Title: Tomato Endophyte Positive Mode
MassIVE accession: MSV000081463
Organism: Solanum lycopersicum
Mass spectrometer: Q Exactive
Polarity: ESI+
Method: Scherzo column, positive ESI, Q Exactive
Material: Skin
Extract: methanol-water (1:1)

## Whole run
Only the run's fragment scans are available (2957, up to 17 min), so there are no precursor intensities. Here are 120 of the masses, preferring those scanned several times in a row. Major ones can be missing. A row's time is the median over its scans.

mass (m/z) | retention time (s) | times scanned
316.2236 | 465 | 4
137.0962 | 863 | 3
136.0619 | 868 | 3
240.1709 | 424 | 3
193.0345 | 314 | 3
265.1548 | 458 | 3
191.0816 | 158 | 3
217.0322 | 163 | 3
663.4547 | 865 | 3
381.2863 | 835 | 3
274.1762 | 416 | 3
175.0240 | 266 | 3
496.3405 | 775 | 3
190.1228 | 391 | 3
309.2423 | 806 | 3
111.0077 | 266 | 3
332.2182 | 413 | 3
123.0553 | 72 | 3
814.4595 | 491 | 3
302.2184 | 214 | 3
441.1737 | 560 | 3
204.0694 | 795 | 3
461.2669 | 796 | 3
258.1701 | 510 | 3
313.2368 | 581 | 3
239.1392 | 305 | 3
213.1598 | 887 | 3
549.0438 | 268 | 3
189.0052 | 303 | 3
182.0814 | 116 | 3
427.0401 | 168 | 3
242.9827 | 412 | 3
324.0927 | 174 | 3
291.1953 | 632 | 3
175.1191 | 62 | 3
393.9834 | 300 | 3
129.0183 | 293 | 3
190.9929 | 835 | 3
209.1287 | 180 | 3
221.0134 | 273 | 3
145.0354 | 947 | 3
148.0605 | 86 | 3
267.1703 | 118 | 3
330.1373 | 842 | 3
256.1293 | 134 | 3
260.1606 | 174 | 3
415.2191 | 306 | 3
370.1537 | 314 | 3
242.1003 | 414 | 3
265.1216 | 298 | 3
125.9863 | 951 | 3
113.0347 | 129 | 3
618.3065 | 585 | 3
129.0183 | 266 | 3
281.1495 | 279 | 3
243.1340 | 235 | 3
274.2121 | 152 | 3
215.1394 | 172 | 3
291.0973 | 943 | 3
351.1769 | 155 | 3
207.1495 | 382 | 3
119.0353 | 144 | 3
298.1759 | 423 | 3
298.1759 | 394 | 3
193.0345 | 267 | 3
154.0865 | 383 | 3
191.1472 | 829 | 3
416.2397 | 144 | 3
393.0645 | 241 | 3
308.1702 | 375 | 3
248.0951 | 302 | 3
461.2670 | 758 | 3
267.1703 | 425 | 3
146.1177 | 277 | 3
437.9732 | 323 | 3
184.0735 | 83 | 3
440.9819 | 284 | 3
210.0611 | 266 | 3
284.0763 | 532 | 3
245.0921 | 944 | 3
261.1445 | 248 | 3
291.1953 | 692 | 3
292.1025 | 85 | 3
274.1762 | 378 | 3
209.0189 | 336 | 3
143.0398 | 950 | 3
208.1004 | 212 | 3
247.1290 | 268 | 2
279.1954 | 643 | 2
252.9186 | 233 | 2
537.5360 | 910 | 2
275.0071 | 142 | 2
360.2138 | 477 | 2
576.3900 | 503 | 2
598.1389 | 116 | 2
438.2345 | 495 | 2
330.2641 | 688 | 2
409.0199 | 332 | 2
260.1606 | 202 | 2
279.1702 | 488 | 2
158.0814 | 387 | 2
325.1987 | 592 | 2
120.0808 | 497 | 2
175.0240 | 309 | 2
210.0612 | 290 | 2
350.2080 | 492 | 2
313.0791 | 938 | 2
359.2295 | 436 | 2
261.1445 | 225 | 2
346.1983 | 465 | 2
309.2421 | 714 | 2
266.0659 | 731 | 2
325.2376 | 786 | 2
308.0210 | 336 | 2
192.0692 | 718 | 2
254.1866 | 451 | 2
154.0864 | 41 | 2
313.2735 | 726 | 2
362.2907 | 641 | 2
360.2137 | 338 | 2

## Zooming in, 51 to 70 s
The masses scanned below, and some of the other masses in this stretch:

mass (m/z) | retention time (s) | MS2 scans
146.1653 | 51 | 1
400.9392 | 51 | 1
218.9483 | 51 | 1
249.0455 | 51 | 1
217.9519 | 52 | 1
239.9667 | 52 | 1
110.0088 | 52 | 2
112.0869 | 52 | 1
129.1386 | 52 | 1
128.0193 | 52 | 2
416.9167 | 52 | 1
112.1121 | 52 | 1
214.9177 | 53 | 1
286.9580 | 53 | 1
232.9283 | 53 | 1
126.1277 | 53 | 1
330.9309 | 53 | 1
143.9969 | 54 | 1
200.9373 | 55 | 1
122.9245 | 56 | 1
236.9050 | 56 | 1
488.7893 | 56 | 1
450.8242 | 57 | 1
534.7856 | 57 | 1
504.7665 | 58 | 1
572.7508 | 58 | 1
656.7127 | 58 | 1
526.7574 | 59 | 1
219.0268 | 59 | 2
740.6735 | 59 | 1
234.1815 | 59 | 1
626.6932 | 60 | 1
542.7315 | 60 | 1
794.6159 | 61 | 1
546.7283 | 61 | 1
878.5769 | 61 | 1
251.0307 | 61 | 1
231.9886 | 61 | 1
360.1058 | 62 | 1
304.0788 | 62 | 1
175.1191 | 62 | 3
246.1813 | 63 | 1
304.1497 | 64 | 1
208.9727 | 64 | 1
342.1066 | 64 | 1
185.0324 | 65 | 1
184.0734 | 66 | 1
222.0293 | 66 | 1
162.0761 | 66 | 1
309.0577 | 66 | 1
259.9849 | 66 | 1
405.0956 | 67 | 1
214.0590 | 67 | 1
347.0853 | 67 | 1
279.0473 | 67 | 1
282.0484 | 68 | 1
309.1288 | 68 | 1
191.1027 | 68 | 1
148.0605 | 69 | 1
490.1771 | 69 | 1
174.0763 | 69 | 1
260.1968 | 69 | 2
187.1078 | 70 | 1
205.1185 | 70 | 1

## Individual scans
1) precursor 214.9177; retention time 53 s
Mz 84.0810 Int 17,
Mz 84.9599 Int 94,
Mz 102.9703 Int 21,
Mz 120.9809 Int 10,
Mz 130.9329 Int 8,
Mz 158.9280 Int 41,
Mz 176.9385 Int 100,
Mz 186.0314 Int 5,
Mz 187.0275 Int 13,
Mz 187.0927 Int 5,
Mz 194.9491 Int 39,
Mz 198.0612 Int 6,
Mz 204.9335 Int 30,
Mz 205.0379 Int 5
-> Reads as inorganic or metal-containing ion. Estimated probability 0.80.

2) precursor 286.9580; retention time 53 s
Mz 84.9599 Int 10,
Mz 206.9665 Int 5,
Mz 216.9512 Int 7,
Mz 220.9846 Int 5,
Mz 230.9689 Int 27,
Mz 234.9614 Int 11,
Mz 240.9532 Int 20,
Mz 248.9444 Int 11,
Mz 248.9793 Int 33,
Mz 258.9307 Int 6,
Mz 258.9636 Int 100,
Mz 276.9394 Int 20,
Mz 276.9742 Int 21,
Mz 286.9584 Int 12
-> Reads as inorganic or metal-containing ion. Estimated probability 0.80.

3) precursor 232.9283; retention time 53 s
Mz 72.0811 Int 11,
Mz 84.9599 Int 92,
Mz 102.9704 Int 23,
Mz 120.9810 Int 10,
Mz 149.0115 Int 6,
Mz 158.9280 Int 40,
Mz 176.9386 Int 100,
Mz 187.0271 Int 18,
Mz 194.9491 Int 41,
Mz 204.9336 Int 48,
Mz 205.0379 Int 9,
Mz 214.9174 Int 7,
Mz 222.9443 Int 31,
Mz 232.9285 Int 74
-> Reads as inorganic or metal-containing ion. Estimated probability 0.80.

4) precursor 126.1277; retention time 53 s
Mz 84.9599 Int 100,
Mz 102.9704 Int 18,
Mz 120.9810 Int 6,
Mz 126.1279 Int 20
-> Tentative composition C8H16N+. This spectrum alone may not be enough to confirm it. Much of the strong signal is not assigned to this ion.

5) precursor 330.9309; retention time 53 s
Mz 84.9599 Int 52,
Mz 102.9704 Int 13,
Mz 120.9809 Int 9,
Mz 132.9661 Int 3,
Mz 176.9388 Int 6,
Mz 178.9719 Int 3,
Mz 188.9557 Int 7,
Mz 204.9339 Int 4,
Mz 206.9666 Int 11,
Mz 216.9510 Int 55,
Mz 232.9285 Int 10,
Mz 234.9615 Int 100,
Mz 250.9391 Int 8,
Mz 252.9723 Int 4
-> Reads as inorganic or metal-containing ion. Estimated probability 0.80.

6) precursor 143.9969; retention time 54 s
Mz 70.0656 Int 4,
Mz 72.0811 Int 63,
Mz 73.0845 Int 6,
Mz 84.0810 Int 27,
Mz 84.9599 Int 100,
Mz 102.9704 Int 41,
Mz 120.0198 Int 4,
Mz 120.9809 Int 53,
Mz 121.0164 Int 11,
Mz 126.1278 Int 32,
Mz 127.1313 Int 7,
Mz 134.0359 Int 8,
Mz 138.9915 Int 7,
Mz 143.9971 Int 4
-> Reads as calcium adduct ion (CaC4H5N2Na+). A better scan would help confirm this. Estimated probability 0.78.

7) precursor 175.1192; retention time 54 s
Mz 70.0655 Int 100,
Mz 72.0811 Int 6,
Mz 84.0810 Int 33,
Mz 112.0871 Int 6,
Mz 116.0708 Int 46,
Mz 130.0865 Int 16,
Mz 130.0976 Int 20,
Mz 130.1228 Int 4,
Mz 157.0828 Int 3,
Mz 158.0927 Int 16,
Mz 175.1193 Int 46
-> [M+H]+ of C6H14N4O2, probably Arginine, NC(N)=NCCCC(N)C(=O)O. Estimated probability 0.81.
Ranked candidates for C6H14N4O2 [M+H]+: Arginine, NC(N)=NCCCC(N)C(=O)O (0.81); none of these (0.19)
Assigned peaks: m/z 70.0655 C4H8N+; m/z 72.0811 C4H10N+; m/z 84.0810 C5H10N+; m/z 112.0871 C5H10N3+; m/z 116.0708 C5H10NO2+; m/z 130.0976 C5H12N3O+; m/z 158.0927 C6H12N3O2+; m/z 175.1193 C6H15N4O2+ (precursor)

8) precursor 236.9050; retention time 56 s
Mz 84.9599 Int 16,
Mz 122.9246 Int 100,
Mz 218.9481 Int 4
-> Reads as inorganic or metal-containing ion. A better scan would help confirm this. Estimated probability 0.78.

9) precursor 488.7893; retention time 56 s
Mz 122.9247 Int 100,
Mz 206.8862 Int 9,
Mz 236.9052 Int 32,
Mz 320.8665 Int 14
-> Reads as inorganic or metal-containing ion. Estimated probability 0.80.

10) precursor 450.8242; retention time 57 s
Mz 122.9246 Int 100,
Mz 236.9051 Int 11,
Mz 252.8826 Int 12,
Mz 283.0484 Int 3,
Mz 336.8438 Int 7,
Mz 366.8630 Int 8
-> Reads as inorganic or metal-containing ion. Estimated probability 0.80.

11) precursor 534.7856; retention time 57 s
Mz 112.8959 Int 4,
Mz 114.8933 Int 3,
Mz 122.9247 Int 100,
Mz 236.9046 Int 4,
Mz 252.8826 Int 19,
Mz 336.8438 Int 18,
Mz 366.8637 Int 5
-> Reads as inorganic or metal-containing ion. Estimated probability 0.80.

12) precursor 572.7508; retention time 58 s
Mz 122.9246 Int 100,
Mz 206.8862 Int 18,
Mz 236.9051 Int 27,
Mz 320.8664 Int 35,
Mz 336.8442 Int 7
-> Reads as inorganic or metal-containing ion. Estimated probability 0.80.

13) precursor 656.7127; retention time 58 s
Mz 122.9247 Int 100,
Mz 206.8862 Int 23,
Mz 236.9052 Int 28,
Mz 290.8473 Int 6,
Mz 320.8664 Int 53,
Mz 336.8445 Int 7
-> Reads as inorganic or metal-containing ion. Estimated probability 0.80.

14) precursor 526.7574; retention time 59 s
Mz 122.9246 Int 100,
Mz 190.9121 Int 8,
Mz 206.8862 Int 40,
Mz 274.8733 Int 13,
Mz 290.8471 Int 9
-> Reads as inorganic or metal-containing ion. Estimated probability 0.80.

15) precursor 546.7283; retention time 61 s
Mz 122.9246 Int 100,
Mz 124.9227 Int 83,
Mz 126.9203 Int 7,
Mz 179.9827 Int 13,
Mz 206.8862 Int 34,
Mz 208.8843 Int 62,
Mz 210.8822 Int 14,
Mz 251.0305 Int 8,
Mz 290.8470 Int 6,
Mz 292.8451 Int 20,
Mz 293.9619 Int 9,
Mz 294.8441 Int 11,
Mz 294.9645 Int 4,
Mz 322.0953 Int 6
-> Reads as inorganic or metal-containing ion. Estimated probability 0.80.

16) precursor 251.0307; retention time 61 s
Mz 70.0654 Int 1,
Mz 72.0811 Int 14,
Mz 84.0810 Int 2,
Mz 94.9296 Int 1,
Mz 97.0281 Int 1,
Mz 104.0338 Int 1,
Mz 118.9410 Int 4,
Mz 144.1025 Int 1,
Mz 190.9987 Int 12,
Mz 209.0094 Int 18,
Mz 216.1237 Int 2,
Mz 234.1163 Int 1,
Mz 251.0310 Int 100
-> Candidate ion formulas, none certain: C11H11N2OS2+ 0.79. Top candidate: [M+H]+ of C11H10N2OS2. Assuming C11H11N2OS2+: assigned product ions: 209.0094 C10H9OS2+, 190.9987 C10H7S2+. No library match.

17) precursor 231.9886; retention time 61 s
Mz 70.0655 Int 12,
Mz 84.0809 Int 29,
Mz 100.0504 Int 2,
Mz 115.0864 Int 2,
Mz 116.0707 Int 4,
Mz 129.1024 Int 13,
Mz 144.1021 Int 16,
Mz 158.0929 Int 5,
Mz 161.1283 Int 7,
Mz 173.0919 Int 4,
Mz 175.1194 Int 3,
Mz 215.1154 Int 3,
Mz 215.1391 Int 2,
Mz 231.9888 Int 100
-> Formula: undetermined. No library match.

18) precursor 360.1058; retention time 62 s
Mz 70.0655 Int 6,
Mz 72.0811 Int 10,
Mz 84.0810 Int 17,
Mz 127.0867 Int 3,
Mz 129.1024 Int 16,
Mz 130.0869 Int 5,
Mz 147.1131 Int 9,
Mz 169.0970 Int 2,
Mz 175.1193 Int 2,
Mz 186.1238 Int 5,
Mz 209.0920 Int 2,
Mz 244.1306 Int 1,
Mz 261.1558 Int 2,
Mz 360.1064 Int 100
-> Tentative composition C13H23KNO8+. Another ion of the same compound would help confirm this.

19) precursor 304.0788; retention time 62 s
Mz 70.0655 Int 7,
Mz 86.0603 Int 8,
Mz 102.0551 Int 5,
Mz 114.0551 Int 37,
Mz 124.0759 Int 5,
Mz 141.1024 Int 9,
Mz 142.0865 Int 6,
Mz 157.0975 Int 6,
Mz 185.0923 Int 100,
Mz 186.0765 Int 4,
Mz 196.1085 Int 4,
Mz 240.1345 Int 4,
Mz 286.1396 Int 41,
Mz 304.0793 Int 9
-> Tentative composition C10H19KNO7+. Another ion of the same compound would help confirm this.

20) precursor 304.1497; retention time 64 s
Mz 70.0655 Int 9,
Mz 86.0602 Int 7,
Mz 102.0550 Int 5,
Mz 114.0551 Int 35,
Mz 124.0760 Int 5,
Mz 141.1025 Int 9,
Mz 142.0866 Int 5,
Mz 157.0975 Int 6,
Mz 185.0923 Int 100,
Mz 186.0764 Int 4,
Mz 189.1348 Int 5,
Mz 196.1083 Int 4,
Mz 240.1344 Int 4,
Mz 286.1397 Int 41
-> [M+H]+ of C12H21N3O6, probably Nicotianamine, NC(CCNC(CCN1CCC1C(=O)O)C(=O)O)C(=O)O. Estimated probability 0.75. Likely class: Carboxylic acids and derivatives.
Ranked candidates for C12H21N3O6 [M+H]+: Nicotianamine, NC(CCNC(CCN1CCC1C(=O)O)C(=O)O)C(=O)O (0.75); none of these (0.25)
Assigned peaks: m/z 70.0655 C4H8N+; m/z 86.0602 C4H8NO+; m/z 102.0550 C4H8NO2+; m/z 114.0551 C5H8NO2+; m/z 124.0760 C7H10NO+; m/z 141.1025 C7H13N2O+; m/z 142.0866 C7H12NO2+; m/z 157.0975 C7H13N2O2+; m/z 185.0923 C8H13N2O3+; m/z 186.0764 C8H12NO4+; m/z 196.1083 C9H14N3O2+; m/z 240.1344 C11H18N3O3+; m/z 286.1397 C12H20N3O5+

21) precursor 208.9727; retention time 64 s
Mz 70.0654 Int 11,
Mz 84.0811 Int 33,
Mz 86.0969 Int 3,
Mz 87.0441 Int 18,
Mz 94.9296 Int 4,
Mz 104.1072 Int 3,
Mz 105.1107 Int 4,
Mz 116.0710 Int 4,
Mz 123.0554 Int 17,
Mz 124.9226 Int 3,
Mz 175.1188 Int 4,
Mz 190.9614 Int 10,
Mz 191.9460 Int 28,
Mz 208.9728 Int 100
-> Reads as inorganic or metal-containing ion. A better scan would help confirm this. Estimated probability 0.78.

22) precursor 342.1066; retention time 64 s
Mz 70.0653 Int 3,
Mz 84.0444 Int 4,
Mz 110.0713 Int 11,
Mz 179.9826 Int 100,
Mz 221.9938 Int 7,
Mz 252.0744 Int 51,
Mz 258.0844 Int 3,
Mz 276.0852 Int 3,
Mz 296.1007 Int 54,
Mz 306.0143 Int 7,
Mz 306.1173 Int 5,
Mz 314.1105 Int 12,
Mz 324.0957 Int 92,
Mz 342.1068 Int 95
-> Appears at about the same time as scan 20, and the two masses fit one molecule, C12H21N3O6, as [M+H]+ there and [M+K]+ here. Tentatively Nicotianamine, NC(CCNC(CCN1CCC1C(=O)O)C(=O)O)C(=O)O (C12H21N3O6, [M+K]+). Another ion of the same compound would help confirm this. Estimated probability 0.63.
Assigned peaks: m/z 110.0713 C5H8N3+; m/z 179.9826 C6H5KO4+•; m/z 252.0744 C9H15KN3O3+; m/z 296.1007 C11H19KN3O4+; m/z 314.1105 C11H21KN3O5+; m/z 324.0957 C12H19KN3O5+; m/z 342.1068 C12H21KN3O6+ (precursor)

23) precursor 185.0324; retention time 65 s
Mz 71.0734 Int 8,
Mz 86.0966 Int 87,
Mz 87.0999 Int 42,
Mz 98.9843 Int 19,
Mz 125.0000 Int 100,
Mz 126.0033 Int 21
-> Tentative composition C5H10KN2O3+. Another ion of the same compound would help confirm this.

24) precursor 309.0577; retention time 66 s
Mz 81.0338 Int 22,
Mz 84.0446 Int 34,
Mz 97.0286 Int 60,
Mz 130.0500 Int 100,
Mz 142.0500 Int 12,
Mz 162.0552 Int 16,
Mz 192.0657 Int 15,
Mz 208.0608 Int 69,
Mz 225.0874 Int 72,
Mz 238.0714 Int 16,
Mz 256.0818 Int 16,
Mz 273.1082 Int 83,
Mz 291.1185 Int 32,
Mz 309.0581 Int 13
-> Fragments with one fitting formula: 142.0500 C6H8NO3+, 130.0500 C5H8NO3+, 97.0286 C5H5O2+, 84.0446 C4H6NO+, 81.0338 C5H5O+. Often a marker: 84.0446 (glutamate or glutamine fragment); isomers are possible. Formula: undetermined. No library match.

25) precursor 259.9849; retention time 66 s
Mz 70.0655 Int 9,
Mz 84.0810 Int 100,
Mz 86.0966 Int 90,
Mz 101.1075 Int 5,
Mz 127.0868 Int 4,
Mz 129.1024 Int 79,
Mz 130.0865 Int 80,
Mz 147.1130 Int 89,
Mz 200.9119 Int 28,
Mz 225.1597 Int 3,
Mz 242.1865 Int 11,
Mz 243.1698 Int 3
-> Neutral losses: C3H9N to 200.9119. Formula: undetermined. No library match.

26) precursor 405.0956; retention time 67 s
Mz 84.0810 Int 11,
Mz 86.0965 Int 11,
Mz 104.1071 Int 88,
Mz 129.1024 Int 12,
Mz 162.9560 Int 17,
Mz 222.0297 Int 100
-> Fragments with one fitting formula: 129.1024 C6H13N2O+, 104.1071 C5H14NO+, 86.0965 C5H12N+, 84.0810 C5H10N+. Often a marker: 104.1071 (choline); isomers are possible. Formula: undetermined. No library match.

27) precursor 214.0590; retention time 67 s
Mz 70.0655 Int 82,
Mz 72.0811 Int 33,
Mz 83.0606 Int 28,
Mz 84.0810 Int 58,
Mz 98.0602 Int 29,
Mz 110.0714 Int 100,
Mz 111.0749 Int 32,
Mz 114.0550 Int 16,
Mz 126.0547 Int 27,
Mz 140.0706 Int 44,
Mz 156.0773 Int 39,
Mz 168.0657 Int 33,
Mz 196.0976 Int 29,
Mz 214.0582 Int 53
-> C6H13KN3O3+; most likely C6H13N3O3 as [M+K]+. No structure assigned. A better scan would help confirm this. Estimated probability 0.88.
Ranked candidates for C6H13N3O3 [M+K]+: Citrulline, NC(=O)NCCCC(N)C(=O)O (0.31); none of these (0.69)
Assigned peaks: m/z 70.0655 C4H8N+; m/z 72.0811 C4H10N+; m/z 83.0606 C4H7N2+; m/z 84.0810 C5H10N+; m/z 98.0602 C5H8NO+; m/z 110.0714 C5H8N3+; m/z 114.0550 C5H8NO2+; m/z 126.0547 C6H8NO2+; m/z 156.0773 C6H10N3O2+; m/z 214.0582 C6H13KN3O3+ (precursor)

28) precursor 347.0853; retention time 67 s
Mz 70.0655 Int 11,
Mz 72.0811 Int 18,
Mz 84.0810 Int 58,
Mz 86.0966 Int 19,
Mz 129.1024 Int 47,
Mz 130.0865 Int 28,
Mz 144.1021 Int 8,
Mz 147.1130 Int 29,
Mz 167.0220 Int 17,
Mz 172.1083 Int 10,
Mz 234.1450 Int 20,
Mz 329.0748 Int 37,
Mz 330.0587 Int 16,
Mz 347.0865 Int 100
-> Tentatively NC(=O)CCC(NCC(=O)C(O)C(O)C(O)CO)C(=O)O or a related isomer (C11H20N2O8, [M+K]+). Estimated probability 0.52. Likely class: Carboxylic acids and derivatives. Another ion of the same compound would help confirm this.
Assigned peaks: m/z 70.0655 C4H8N+; m/z 72.0811 C4H10N+; m/z 84.0810 C5H10N+; m/z 86.0966 C5H12N+; m/z 129.1024 C6H13N2O+; m/z 130.0865 C6H12NO2+; m/z 144.1021 C7H14NO2+; m/z 147.1130 C6H15N2O2+; m/z 167.0220 C5H8KN2O2+; m/z 329.0748 C11H18KN2O7+; m/z 330.0587 C11H17KNO8+; m/z 347.0865 C11H20KN2O8+ (precursor)

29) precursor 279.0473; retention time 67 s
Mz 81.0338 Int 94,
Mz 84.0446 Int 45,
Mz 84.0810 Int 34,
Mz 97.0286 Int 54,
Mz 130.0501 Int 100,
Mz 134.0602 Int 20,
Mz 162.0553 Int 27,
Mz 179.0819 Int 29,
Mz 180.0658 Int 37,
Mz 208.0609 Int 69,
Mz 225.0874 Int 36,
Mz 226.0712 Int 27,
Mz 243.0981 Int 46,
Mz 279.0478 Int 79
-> Fragments with one fitting formula: 130.0501 C5H8NO3+, 97.0286 C5H5O2+, 84.0446 C4H6NO+, 81.0338 C5H5O+. Often a marker: 84.0446 (glutamate or glutamine fragment); isomers are possible. Formula: undetermined. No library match.

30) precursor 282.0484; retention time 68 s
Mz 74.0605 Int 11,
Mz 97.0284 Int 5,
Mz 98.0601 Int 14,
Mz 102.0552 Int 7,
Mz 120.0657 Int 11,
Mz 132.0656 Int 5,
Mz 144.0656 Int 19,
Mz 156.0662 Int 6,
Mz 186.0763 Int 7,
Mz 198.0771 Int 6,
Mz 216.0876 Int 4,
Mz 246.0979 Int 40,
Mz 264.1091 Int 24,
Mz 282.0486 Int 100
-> Fragments with one fitting formula: 144.0656 C6H10NO3+, 132.0656 C5H10NO3+, 120.0657 C4H10NO3+, 102.0552 C4H8NO2+, 98.0601 C5H8NO+, 97.0284 C5H5O2+, 74.0605 C3H8NO+. Formula: undetermined. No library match.

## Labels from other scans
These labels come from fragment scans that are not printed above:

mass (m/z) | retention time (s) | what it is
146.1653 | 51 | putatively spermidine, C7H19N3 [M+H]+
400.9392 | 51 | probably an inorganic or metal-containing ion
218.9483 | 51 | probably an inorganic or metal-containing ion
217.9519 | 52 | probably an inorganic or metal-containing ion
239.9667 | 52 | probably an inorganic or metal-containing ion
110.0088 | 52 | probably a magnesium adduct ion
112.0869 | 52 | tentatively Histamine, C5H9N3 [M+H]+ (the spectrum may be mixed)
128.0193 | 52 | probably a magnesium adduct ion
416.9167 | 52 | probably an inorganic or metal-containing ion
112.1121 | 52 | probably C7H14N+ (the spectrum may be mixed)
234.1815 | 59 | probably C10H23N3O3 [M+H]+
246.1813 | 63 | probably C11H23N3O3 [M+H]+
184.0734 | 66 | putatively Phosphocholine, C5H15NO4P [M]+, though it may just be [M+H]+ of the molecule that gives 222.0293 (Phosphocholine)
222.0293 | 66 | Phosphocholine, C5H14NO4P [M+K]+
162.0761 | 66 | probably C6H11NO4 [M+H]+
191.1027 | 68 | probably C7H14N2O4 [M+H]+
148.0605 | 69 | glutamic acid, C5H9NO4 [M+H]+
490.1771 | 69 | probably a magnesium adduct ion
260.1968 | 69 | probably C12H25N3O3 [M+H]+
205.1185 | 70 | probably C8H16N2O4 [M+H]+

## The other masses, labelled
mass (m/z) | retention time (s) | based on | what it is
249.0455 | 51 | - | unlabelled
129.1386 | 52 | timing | probably [M+H-NH3]+ of the molecule that gives 146.1653 (putatively spermidine)
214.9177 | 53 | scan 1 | probably an inorganic or metal-containing ion
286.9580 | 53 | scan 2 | probably an inorganic or metal-containing ion
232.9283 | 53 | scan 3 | probably an inorganic or metal-containing ion
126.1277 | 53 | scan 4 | tentatively C8H16N+ (the spectrum may be mixed)
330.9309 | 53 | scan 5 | probably an inorganic or metal-containing ion
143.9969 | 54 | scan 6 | probably a calcium adduct ion
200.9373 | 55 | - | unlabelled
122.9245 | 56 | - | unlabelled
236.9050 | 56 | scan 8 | probably an inorganic or metal-containing ion
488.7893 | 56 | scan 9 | probably an inorganic or metal-containing ion
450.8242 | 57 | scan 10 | probably an inorganic or metal-containing ion
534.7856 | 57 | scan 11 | probably an inorganic or metal-containing ion
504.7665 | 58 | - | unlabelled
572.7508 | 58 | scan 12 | probably an inorganic or metal-containing ion
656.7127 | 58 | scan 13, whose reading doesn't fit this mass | unlabelled
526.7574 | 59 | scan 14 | probably an inorganic or metal-containing ion
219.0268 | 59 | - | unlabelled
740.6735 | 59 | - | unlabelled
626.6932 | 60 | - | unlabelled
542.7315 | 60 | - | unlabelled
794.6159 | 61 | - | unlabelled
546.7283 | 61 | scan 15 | probably an inorganic or metal-containing ion
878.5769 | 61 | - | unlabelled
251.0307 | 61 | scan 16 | unlabelled
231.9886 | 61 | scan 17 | unlabelled
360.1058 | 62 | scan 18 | tentatively C13H23KNO8+
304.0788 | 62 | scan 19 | tentatively C10H19KNO7+
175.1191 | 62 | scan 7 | likely Arginine, C6H14N4O2 [M+H]+
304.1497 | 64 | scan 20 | likely Nicotianamine, C12H21N3O6 [M+H]+
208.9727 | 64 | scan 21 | probably an inorganic or metal-containing ion
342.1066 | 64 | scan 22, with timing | probably [M+K]+ of the molecule that gives 304.1497 (likely Nicotianamine)
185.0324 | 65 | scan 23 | tentatively C5H10KN2O3+
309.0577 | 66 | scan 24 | unlabelled
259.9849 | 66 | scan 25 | unlabelled
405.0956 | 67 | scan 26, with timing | probably [2M+K]+ of the molecule that gives 222.0293 (Phosphocholine)
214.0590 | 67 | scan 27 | probably C6H13N3O3 [M+K]+
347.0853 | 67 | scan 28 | tentatively NC(=O)CCC(NCC(=O)C(O)C(O)C(O)CO)C(=O)O or an isomer, C11H20N2O8 [M+K]+
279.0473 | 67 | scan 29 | unlabelled
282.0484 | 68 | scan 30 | unlabelled
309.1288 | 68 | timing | probably [M+H]+ of the molecule that gives 347.0853 (tentatively NC(=O)CCC(NCC(=O)C(O)C(O)C(O)CO)C(=O)O or an isomer)
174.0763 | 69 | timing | probably [M+H-NH3]+ of the molecule that gives 191.1027 (C7H14N2O4)
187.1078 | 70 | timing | probably [M+H-H2O]+ of the molecule that gives 205.1185 (C8H16N2O4)

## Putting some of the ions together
- At 51 s, 2 masses probably come from one molecule, putatively spermidine (C7H19N3): 146.1653 [M+H]+ and 129.1386 [M+H-NH3]+.
- At 64 s, 2 masses probably come from one molecule, likely Nicotianamine (C12H21N3O6): 304.1497 [M+H]+ and 342.1066 [M+K]+.
- At 66 s, 2 masses probably come from one molecule, Phosphocholine (C5H14NO4P): 222.0293 [M+K]+ and 405.0956 [2M+K]+.
- At 67 s, 2 masses probably come from one molecule, tentatively NC(=O)CCC(NCC(=O)C(O)C(O)C(O)CO)C(=O)O or an isomer (C11H20N2O8): 347.0853 [M+K]+ and 309.1288 [M+H]+.
- At 68 s, 2 masses probably come from one molecule, C7H14N2O4: 191.1027 [M+H]+ and 174.0763 [M+H-NH3]+.
- At 70 s, 2 masses probably come from one molecule, C8H16N2O4: 205.1185 [M+H]+ and 187.1078 [M+H-H2O]+.